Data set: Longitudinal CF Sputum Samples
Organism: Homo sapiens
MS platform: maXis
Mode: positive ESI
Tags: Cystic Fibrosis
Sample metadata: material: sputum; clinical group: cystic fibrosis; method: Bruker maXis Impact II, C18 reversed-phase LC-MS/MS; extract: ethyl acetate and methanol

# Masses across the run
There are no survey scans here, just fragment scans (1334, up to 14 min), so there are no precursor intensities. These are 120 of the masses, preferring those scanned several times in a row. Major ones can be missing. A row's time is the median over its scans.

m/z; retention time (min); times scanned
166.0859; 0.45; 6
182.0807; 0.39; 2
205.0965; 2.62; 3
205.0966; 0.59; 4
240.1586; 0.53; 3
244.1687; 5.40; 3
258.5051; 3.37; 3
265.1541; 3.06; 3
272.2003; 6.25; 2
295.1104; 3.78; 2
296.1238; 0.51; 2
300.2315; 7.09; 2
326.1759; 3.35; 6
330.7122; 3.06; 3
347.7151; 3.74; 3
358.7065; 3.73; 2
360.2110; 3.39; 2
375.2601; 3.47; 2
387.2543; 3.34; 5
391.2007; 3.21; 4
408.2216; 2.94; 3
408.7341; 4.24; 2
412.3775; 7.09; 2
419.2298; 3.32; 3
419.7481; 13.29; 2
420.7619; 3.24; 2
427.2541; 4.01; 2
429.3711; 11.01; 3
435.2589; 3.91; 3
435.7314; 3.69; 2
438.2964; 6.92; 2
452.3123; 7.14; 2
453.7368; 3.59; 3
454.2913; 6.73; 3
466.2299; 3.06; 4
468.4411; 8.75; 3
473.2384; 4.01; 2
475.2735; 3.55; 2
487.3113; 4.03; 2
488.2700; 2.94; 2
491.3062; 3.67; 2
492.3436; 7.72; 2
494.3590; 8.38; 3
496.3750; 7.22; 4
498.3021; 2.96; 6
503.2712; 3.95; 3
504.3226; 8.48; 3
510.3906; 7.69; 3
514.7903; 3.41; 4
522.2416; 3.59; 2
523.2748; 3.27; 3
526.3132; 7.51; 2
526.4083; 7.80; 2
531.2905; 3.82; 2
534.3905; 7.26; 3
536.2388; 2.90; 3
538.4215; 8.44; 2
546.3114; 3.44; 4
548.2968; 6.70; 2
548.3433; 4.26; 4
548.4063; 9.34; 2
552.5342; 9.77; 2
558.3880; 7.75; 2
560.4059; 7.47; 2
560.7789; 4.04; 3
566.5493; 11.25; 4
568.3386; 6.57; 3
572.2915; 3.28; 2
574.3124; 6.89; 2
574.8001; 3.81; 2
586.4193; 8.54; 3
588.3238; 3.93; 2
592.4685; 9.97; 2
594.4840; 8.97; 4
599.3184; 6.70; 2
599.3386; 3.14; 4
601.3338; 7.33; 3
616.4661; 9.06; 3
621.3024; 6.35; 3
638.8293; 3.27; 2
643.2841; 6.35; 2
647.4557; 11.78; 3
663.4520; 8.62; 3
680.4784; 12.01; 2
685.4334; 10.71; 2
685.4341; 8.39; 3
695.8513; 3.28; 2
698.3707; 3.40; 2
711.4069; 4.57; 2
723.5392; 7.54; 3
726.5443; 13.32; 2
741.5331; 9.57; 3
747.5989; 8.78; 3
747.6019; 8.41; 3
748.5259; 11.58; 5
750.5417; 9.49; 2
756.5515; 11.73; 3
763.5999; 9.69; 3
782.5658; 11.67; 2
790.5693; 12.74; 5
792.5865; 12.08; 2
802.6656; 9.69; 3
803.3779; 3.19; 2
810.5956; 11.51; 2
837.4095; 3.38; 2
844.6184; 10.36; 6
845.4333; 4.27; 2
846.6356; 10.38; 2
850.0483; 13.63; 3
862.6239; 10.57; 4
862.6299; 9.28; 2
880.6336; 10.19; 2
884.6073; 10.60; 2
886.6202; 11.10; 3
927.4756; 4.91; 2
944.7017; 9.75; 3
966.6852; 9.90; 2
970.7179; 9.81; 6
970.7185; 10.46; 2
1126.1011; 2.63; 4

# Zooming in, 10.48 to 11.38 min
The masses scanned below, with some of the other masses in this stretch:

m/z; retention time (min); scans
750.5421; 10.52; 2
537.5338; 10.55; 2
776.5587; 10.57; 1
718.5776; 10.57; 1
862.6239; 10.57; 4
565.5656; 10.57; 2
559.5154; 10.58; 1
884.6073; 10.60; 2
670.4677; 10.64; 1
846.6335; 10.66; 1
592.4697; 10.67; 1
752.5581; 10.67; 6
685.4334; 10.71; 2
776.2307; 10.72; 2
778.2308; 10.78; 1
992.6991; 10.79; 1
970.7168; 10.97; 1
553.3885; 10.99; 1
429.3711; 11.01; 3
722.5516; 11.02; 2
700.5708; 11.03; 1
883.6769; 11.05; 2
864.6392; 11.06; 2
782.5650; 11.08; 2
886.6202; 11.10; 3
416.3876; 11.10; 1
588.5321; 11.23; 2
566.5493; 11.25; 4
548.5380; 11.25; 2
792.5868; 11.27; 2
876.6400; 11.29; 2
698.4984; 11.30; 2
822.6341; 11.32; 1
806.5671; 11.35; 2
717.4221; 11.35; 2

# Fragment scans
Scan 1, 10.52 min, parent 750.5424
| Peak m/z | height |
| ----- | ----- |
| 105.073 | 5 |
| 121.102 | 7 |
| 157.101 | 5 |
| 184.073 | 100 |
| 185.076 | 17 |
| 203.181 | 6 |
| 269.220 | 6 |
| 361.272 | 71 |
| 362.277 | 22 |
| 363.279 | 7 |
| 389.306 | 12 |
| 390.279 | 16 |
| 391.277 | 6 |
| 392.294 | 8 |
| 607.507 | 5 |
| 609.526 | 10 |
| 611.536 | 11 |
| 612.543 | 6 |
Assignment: The ion is C43H77NO7P+. Class: Glycerophospholipids.
Fragment ions:
  121.102 C9H13+
  157.101 C12H13+
  184.073 C5H15NO4P+
  361.272 C23H37O3+
  390.279 C27H36NO+
  392.294 C27H38NO+

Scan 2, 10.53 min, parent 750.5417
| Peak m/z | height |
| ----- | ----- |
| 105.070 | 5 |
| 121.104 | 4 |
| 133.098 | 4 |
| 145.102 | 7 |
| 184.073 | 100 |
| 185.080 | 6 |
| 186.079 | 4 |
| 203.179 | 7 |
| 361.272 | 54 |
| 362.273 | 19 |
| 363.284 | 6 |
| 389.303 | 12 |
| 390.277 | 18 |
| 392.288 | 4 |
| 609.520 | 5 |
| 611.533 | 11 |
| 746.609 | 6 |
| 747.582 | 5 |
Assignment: The ion is C43H77NO7P+. Class: Glycerophospholipids.
Fragment ions:
  105.070 C8H9+
  184.073 C5H15NO4P+
  185.080 C9H13O4+
  203.179 C15H23+
  361.272 C23H37O3+
  389.303 C25H41O3+

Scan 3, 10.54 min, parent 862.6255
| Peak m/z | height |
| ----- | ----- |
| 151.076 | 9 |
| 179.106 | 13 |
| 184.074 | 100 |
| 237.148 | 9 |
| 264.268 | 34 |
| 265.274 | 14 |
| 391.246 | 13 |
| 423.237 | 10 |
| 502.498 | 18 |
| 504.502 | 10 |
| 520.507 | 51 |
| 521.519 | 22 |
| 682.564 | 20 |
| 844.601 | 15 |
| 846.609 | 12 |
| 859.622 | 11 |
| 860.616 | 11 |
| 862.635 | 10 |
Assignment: Level 3: PC 42:6 | C50H88NO8P | [M+H]+.
Fragment ions:
  179.106 C11H15O2+
  184.074 C5H15NO4P+
  237.148 C14H21O3+
  264.268 C18H34N+
  391.246 C23H35O5+
  502.498 C34H64NO+
  520.507 C34H66NO2+
  846.609 C50H87O8P+•
  862.635 C50H89NO8P+ precursor

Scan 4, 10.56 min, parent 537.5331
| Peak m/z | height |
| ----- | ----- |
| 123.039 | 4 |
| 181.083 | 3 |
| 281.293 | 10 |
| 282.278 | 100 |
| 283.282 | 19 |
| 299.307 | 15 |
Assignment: Tentatively N-[2-(hexadecanoylamino)ethyl]hexadecanamide, CCCCCCCCCCCCCCCC(=O)NCCNC(=O)CCCCCCCCCCCCCCC or a related isomer (C34H68N2O2, [M+H]+). Class: Fatty Acyls. A better scan would help confirm this.
Fragment ions:
  282.278 C18H36NO+

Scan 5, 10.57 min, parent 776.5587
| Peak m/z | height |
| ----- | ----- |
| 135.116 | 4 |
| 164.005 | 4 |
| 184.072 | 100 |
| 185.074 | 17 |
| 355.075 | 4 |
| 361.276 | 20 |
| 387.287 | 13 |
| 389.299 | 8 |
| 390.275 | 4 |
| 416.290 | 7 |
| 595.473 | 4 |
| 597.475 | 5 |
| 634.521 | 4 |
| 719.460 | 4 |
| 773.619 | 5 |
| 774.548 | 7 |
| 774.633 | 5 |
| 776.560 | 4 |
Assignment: Tentative composition C45H79NO7P+. Class: Glycerophospholipids.
Fragment ions:
  184.072 C5H15NO4P+
  361.276 C26H35N+•
  387.287 C25H39O3+
  416.290 C22H43NO4P+
  776.560 C45H79NO7P+ precursor

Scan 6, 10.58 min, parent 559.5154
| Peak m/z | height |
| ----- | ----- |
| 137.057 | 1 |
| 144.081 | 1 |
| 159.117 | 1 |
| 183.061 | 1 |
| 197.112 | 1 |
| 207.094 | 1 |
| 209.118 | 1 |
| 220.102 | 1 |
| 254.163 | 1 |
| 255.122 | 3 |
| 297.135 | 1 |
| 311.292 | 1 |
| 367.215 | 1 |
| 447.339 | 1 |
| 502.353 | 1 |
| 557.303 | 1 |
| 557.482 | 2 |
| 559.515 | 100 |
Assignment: Appears at about the same time as scan 4, and the two masses fit one molecule, C34H68N2O2, as [M+H]+ there and [M+Na]+ here. The ion is then C34H68N2NaO2+.

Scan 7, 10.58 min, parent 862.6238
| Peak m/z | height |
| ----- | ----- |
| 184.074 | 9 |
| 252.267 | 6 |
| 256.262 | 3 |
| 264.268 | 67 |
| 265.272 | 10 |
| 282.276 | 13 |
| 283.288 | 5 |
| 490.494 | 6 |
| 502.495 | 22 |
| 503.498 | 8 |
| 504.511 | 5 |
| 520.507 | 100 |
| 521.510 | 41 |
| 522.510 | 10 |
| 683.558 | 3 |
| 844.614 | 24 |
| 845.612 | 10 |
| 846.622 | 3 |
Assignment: [M+H]+ of Hex2Cer 18:1;O2/16:0, C46H87NO13; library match, given at the level the spectrum supports.
Fragment ions:
  256.262 C16H34NO+
  264.268 C18H34N+
  502.495 C34H64NO+
  504.511 C34H66NO+
  520.507 C34H66NO2+
  683.558 C44H75O5+
  844.614 C46H86NO12+ loss of H2O

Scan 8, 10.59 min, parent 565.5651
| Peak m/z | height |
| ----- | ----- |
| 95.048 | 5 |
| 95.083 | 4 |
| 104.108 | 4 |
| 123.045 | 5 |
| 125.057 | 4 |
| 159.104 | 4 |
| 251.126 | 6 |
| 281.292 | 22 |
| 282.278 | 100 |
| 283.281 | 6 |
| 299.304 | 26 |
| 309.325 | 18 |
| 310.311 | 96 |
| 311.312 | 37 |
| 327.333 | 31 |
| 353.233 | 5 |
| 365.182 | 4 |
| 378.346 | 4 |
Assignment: Tentatively N-[2-(hexadecanoylamino)ethyl]octadecanamide, CCCCCCCCCCCCCCCCCC(=O)NCCNC(=O)CCCCCCCCCCCCCCC or a related isomer (C36H72N2O2, [M+H]+). A better scan would help confirm this.
Fragment ions:
  95.048 C6H7O+
  282.278 C18H36NO+
  299.304 C18H39N2O+
  309.325 C20H41N2+
  310.311 C20H40NO+

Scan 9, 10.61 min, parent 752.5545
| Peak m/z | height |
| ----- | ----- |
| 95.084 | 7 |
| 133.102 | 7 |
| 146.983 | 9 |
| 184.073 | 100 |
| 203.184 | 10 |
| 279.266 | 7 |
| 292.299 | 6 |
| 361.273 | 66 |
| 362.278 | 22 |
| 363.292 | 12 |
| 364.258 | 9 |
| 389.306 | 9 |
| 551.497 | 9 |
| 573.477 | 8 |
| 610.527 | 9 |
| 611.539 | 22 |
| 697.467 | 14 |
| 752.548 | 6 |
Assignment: The ion is C43H79NO7P+. Class: Glycerophospholipids.
Fragment ions:
  133.102 C10H13+
  184.073 C5H15NO4P+
  292.299 C20H38N+
  361.273 C23H37O3+
  363.292 C26H37N+•
  611.539 C41H71O3+ loss of C2H8NO4P

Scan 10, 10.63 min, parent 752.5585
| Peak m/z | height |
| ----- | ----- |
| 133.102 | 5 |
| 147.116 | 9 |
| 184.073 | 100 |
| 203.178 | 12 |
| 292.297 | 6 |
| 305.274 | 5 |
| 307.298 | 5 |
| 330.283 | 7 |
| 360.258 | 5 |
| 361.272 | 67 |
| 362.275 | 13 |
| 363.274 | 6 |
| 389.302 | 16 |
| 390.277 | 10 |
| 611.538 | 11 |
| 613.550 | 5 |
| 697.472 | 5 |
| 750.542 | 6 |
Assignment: The ion is C43H79NO7P+. Class: Glycerophospholipids.
Fragment ions:
  133.102 C10H13+
  147.116 C11H15+
  184.073 C5H15NO4P+
  307.298 C21H39O+
  361.272 C23H37O3+
  611.538 C41H71O3+ loss of C2H8NO4P

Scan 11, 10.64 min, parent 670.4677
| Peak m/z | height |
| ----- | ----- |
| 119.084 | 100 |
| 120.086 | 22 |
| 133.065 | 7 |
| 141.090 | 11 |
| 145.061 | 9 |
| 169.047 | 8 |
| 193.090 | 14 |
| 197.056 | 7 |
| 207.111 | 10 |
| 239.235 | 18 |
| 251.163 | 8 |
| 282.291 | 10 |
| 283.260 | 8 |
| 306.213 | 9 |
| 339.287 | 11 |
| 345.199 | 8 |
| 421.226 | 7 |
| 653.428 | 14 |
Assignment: Tentative composition C40H64NO7+. A better scan would help confirm this.

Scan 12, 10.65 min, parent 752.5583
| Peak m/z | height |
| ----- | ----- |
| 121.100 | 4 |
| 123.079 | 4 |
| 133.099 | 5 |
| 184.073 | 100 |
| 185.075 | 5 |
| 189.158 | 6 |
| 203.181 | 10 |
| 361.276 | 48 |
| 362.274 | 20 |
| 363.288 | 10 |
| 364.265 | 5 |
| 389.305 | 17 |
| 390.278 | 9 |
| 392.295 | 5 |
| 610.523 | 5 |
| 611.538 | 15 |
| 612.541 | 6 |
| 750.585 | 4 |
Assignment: The ion is C43H79NO7P+. Class: Glycerophospholipids.
Fragment ions:
  121.100 C9H13+
  123.079 C8H11O+
  184.073 C5H15NO4P+
  361.276 C26H35N+•
  363.288 C23H39O3+
  389.305 C25H41O3+
  390.278 C27H36NO+
  392.295 C27H38NO+
  611.538 C41H71O3+ loss of C2H8NO4P

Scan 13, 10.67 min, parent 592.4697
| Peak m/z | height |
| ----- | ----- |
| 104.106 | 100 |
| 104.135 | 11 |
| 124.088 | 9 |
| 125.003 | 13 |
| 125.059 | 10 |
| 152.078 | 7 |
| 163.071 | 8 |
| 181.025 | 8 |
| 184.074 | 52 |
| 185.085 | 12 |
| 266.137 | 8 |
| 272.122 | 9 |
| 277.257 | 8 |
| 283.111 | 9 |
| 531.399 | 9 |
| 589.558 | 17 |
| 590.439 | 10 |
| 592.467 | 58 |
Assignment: Probably LPC O-24:1, C32H66NO6P, as [M+H]+.
Fragment ions:
  104.106 C5H14NO+
  125.059 C7H9O2+
  181.025 C5H10O5P+
  184.074 C5H15NO4P+
  592.467 C32H67NO6P+ precursor

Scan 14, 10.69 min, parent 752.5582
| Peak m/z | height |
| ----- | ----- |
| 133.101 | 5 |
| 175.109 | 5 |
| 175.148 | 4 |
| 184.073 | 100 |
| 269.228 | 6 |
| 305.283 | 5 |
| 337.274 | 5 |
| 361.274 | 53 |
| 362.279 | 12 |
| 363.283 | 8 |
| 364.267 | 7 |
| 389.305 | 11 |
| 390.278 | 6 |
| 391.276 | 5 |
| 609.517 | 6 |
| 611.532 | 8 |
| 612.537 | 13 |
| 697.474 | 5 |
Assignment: The ion is C43H79NO7P+. Class: Glycerophospholipids.
Fragment ions:
  133.101 C10H13+
  175.148 C13H19+
  184.073 C5H15NO4P+
  305.283 C21H37O+
  337.274 C21H37O3+
  361.274 C23H37O3+
  389.305 C25H41O3+
  390.278 C27H36NO+

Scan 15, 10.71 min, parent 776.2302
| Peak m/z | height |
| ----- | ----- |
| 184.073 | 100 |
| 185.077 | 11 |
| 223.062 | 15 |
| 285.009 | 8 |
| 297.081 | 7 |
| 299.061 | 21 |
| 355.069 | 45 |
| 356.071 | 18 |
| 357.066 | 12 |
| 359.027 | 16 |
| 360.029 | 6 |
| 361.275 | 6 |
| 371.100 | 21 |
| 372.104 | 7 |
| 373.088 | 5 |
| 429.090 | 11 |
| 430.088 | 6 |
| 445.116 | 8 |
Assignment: Likely siloxane background ion. A better scan would help confirm this.

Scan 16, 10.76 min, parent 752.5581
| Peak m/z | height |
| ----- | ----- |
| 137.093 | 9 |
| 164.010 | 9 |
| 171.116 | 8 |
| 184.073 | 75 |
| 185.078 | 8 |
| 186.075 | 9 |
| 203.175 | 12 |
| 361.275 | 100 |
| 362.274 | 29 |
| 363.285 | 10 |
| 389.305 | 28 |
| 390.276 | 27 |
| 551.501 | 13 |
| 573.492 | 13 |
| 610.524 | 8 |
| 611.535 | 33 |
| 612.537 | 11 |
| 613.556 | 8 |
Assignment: The ion is C43H79NO7P+.
Fragment ions:
  164.010 C4H7NO4P+
  171.116 C13H15+
  184.073 C5H15NO4P+
  361.275 C26H35N+•
  389.305 C25H41O3+
  390.276 C20H41NO4P+
  551.501 C35H67O4+
  613.556 C41H73O3+ loss of C2H6NO4P

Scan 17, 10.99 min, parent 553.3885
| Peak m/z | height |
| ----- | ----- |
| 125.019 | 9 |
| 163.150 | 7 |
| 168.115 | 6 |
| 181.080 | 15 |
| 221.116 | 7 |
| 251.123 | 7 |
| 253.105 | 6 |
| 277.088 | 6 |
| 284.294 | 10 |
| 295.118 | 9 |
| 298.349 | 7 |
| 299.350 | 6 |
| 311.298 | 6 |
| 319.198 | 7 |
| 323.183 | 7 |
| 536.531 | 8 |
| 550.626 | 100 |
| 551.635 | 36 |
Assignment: Tentative composition C30H58NaO5S+. A better scan would help confirm this. Much of the strong signal is not assigned to this ion.

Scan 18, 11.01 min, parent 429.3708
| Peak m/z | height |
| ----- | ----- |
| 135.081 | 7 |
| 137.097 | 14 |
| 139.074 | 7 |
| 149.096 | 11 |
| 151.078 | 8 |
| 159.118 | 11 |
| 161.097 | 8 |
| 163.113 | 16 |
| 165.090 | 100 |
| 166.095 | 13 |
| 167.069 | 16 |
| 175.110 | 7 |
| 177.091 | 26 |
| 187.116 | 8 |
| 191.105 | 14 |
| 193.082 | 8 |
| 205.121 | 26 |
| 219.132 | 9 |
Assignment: The ion is C29H49O2+. A better scan would help confirm this.
Fragment ions:
  135.081 C9H11O+
  137.097 C9H13O+
  149.096 C10H13O+
  165.090 C10H13O2+
  177.091 C11H13O2+
  191.105 C12H15O2+
  205.121 C13H17O2+

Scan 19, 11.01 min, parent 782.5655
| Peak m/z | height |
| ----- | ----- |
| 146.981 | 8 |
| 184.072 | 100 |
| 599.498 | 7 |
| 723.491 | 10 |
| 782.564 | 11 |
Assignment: The ion is C42H82NNaO8P+. Class: Glycerophospholipids.
Fragment ions:
  146.981 C2H5NaO4P+
  599.498 C37H68NaO4+ loss of C5H14NO4P
  723.491 C39H73NaO8P+ loss of C3H9N
  782.564 C42H82NNaO8P+ precursor

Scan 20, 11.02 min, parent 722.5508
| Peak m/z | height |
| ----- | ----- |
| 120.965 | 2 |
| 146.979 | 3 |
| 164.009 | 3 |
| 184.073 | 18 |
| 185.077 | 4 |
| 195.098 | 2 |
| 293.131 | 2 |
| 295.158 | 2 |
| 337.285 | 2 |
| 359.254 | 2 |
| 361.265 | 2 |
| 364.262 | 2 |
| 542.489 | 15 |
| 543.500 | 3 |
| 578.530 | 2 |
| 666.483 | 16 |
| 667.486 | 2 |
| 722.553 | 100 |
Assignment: Mass differences fit C6H12O6 to 542.489. No confident formula. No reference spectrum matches.

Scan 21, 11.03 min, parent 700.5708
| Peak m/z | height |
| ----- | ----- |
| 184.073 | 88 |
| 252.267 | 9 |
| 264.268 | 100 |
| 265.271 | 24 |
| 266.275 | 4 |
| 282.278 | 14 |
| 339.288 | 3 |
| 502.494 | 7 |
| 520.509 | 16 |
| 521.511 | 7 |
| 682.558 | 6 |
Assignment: hexosylceramide; HexCer 18:1;O2/16:0; C40H77NO8; [M+H]+.
Fragment ions:
  264.268 C18H34N+
  282.278 C18H36NO+
  520.509 C34H66NO2+ loss of C6H12O6
  682.558 C40H76NO7+ loss of H2O

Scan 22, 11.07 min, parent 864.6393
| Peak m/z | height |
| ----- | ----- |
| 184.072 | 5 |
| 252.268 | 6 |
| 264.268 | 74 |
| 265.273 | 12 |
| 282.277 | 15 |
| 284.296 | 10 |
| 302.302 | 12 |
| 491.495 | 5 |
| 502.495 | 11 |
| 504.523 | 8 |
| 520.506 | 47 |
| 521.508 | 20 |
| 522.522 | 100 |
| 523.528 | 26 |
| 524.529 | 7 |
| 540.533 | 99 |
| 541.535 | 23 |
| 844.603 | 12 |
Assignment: C46H90NO13+; most likely C46H89NO13 as [M+H]+. No structure assigned. Class: Sphingolipids.
Fragment ions:
  252.268 C17H34N+
  264.268 C18H34N+
  520.506 C34H66NO2+
  522.522 C34H68NO2+
  540.533 C34H70NO3+

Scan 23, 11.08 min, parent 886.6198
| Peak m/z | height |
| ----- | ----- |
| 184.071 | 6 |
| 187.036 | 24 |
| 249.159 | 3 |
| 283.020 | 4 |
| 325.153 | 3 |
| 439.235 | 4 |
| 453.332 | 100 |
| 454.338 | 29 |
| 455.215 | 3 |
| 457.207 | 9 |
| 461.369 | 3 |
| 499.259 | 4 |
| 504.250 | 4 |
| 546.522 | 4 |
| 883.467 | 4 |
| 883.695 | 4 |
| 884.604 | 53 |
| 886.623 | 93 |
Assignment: Appears at about the same time as scan 22, and together they fit one molecule, C46H89NO13, as [M+H]+ there and [M+Na]+ here. Lipid Hex2Cer 34:0;O2 (C46H89NO13, [M+Na]+); chains and positions are not fixed. Another ion of the same compound would help confirm this.
Fragment ions:
  457.207 C22H33O10+
  886.623 C46H89NNaO13+ precursor

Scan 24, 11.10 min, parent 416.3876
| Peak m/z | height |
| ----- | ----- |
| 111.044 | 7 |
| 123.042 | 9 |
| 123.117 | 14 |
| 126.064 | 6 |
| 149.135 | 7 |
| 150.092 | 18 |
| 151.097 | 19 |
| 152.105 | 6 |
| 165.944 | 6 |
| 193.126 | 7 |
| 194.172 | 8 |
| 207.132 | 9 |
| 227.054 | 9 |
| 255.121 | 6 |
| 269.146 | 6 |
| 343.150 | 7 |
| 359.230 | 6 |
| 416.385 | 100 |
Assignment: Tentative composition C28H50NO+. A better scan would help confirm this.

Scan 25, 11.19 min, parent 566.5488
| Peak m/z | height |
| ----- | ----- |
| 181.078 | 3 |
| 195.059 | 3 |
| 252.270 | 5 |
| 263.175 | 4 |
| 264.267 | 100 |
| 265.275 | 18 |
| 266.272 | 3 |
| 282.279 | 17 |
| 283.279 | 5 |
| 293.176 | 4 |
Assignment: The fragments point to ceramide: Cer 18:1;O2/18:0, C36H71NO3, [M+H]+.
Fragment ions:
  264.267 C18H34N+
  282.279 C18H36NO+

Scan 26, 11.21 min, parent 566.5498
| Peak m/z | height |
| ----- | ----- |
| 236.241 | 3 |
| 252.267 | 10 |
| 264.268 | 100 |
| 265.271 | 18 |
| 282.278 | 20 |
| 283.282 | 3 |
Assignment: Lipid: Cer 18:1;O2/18:0 (C36H71NO3, [M+H]+).
Fragment ions:
  264.268 C18H34N+
  282.278 C18H36NO+

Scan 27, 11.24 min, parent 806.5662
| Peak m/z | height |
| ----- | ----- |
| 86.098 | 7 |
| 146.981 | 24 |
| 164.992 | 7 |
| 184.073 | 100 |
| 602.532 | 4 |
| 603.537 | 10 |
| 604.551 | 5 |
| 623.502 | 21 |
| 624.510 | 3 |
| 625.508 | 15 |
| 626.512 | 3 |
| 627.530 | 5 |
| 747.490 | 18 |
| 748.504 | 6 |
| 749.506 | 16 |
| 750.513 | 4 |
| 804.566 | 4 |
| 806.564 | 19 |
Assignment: C46H81NO8P+; most likely C46H80NO8P as [M+H]+. No structure assigned. Class: Glycerophospholipids.
Fragment ions:
  184.073 C5H15NO4P+
  603.537 C42H69NO+•
  623.502 C41H67O4+ loss of C5H14NO4P
  806.564 C46H81NO8P+ precursor

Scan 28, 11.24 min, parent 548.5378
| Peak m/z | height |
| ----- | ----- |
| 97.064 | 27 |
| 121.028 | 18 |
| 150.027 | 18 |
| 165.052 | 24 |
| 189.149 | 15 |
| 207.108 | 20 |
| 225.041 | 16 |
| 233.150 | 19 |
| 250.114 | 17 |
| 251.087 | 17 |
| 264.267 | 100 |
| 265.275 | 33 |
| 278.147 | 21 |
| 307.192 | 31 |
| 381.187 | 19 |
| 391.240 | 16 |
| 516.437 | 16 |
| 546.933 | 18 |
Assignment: [M+H-H2O]+ of Cer 18:1;O2/18:0, C36H71NO3 (rule-based lipid annotation). Double-bond positions are not determined.
Fragment ions:
  97.064 C6H9O+
  264.267 C18H34N+

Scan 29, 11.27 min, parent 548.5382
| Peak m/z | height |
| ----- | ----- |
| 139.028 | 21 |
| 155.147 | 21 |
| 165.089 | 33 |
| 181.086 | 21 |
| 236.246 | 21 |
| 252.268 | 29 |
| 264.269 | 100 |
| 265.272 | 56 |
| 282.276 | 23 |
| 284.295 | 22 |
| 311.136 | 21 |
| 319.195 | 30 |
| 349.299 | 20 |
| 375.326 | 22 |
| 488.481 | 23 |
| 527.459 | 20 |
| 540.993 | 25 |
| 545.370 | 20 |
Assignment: The fragments point to ceramide: Cer 18:1;O2/18:0, C36H71NO3, [M+H-H2O]+.
Fragment ions:
  252.268 C17H34N+
  284.295 C18H38NO+
  488.481 C33H62NO+ loss of C3H8O

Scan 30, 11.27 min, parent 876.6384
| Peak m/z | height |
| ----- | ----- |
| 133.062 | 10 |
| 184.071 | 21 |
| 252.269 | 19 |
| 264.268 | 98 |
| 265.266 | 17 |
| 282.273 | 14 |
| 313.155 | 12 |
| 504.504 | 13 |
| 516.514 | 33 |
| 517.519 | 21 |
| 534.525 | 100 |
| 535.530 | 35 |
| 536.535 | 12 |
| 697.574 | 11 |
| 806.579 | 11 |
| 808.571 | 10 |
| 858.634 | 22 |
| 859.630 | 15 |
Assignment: A weak lead: Hex2Cer 35:1;O2, C47H89NO13, [M+H]+.
Fragment ions:
  264.268 C18H34N+
  516.514 C35H66NO+
  534.525 C35H68NO2+
  697.574 C45H77O5+
  806.579 C46H80NO10+

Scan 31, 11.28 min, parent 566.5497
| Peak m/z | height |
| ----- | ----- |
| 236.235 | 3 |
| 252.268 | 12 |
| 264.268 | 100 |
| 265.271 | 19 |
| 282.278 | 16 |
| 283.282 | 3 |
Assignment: Cer 18:1;O2/18:0, C36H71NO3, [M+H]+; ceramide by its class-specific fragments.
Fragment ions:
  252.268 C17H34N+
  264.268 C18H34N+
  282.278 C18H36NO+

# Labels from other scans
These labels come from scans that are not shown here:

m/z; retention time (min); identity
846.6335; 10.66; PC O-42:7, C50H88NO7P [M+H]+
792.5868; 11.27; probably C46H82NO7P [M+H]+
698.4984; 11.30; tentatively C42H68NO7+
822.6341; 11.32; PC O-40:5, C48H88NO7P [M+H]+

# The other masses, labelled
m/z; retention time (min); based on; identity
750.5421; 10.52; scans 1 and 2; C43H77NO7P+
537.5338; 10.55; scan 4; tentatively N-[2-(hexadecanoylamino)ethyl]hexadecanamide or an isomer, C34H68N2O2 [M+H]+, usually a lab contaminant
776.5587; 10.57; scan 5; tentatively C45H79NO7P+
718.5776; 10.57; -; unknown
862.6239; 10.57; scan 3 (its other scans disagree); PC 42:6, C50H88NO8P [M+H]+
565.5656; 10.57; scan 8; tentatively N-[2-(hexadecanoylamino)ethyl]octadecanamide or an isomer, C36H72N2O2 [M+H]+, usually a lab contaminant
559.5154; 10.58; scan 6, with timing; probably [M+Na]+ of the molecule that gives 537.5338 (tentatively N-[2-(hexadecanoylamino)ethyl]hexadecanamide or an isomer), usually a lab contaminant
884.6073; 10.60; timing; probably [M+Na]+ of the molecule that gives 862.6239 (PC 42:6)
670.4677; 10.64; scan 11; tentatively C40H64NO7+
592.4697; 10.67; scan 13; likely LPC O-24:1, C32H66NO6P [M+H]+
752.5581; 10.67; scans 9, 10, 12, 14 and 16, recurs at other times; C43H79NO7P+ (perhaps background, or a peak's tail)
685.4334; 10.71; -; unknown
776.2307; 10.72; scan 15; probably a siloxane background ion
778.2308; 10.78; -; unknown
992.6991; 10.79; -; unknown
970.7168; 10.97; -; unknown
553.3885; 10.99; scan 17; tentatively C30H58NaO5S+ (the spectrum may be mixed)
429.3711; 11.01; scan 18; probably C29H49O2+
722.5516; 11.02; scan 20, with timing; probably [M+Na]+ of the molecule that gives 700.5708 (HexCer 18:1;O2/16:0)
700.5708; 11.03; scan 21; HexCer 18:1;O2/16:0, C40H77NO8 [M+H]+
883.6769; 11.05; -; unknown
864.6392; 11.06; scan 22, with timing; probably [M+H]+ of the molecule that gives 886.6202 (likely Hex2Cer 34:0;O2)
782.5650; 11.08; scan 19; C42H82NNaO8P+
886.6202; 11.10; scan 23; likely Hex2Cer 34:0;O2, C46H89NO13 [M+Na]+
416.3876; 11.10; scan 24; tentatively C28H50NO+
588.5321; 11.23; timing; probably [M+Na]+ of the molecule that gives 566.5493 (Cer 18:1;O2/18:0)
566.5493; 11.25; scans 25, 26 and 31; Cer 18:1;O2/18:0, C36H71NO3 [M+H]+
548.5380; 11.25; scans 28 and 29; Cer 18:1;O2/18:0, C36H71NO3 [M+H-H2O]+
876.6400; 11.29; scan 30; tentatively Hex2Cer 35:1;O2, C47H89NO13 [M+H]+
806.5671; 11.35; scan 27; probably C46H80NO8P [M+H]+
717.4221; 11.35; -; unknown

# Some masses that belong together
- At 10.55 min, 2 masses probably come from one molecule, tentatively N-[2-(hexadecanoylamino)ethyl]hexadecanamide or an isomer (C34H68N2O2), usually a lab contaminant: 537.5338 [M+H]+ and 559.5154 [M+Na]+.
- At 10.57 min, 2 masses probably come from one molecule, PC 42:6 (C50H88NO8P): 862.6239 [M+H]+ and 884.6073 [M+Na]+.
- At 11.03 min, 2 masses probably come from one molecule, HexCer 18:1;O2/16:0 (C40H77NO8): 700.5708 [M+H]+ and 722.5516 [M+Na]+.
- At 11.10 min, 2 masses probably come from one molecule, likely Hex2Cer 34:0;O2 (C46H89NO13): 886.6202 [M+Na]+ and 864.6392 [M+H]+.
- At 11.25 min, 2 masses probably come from one molecule, Cer 18:1;O2/18:0 (C36H71NO3): 566.5493 [M+H]+ and 588.5321 [M+Na]+.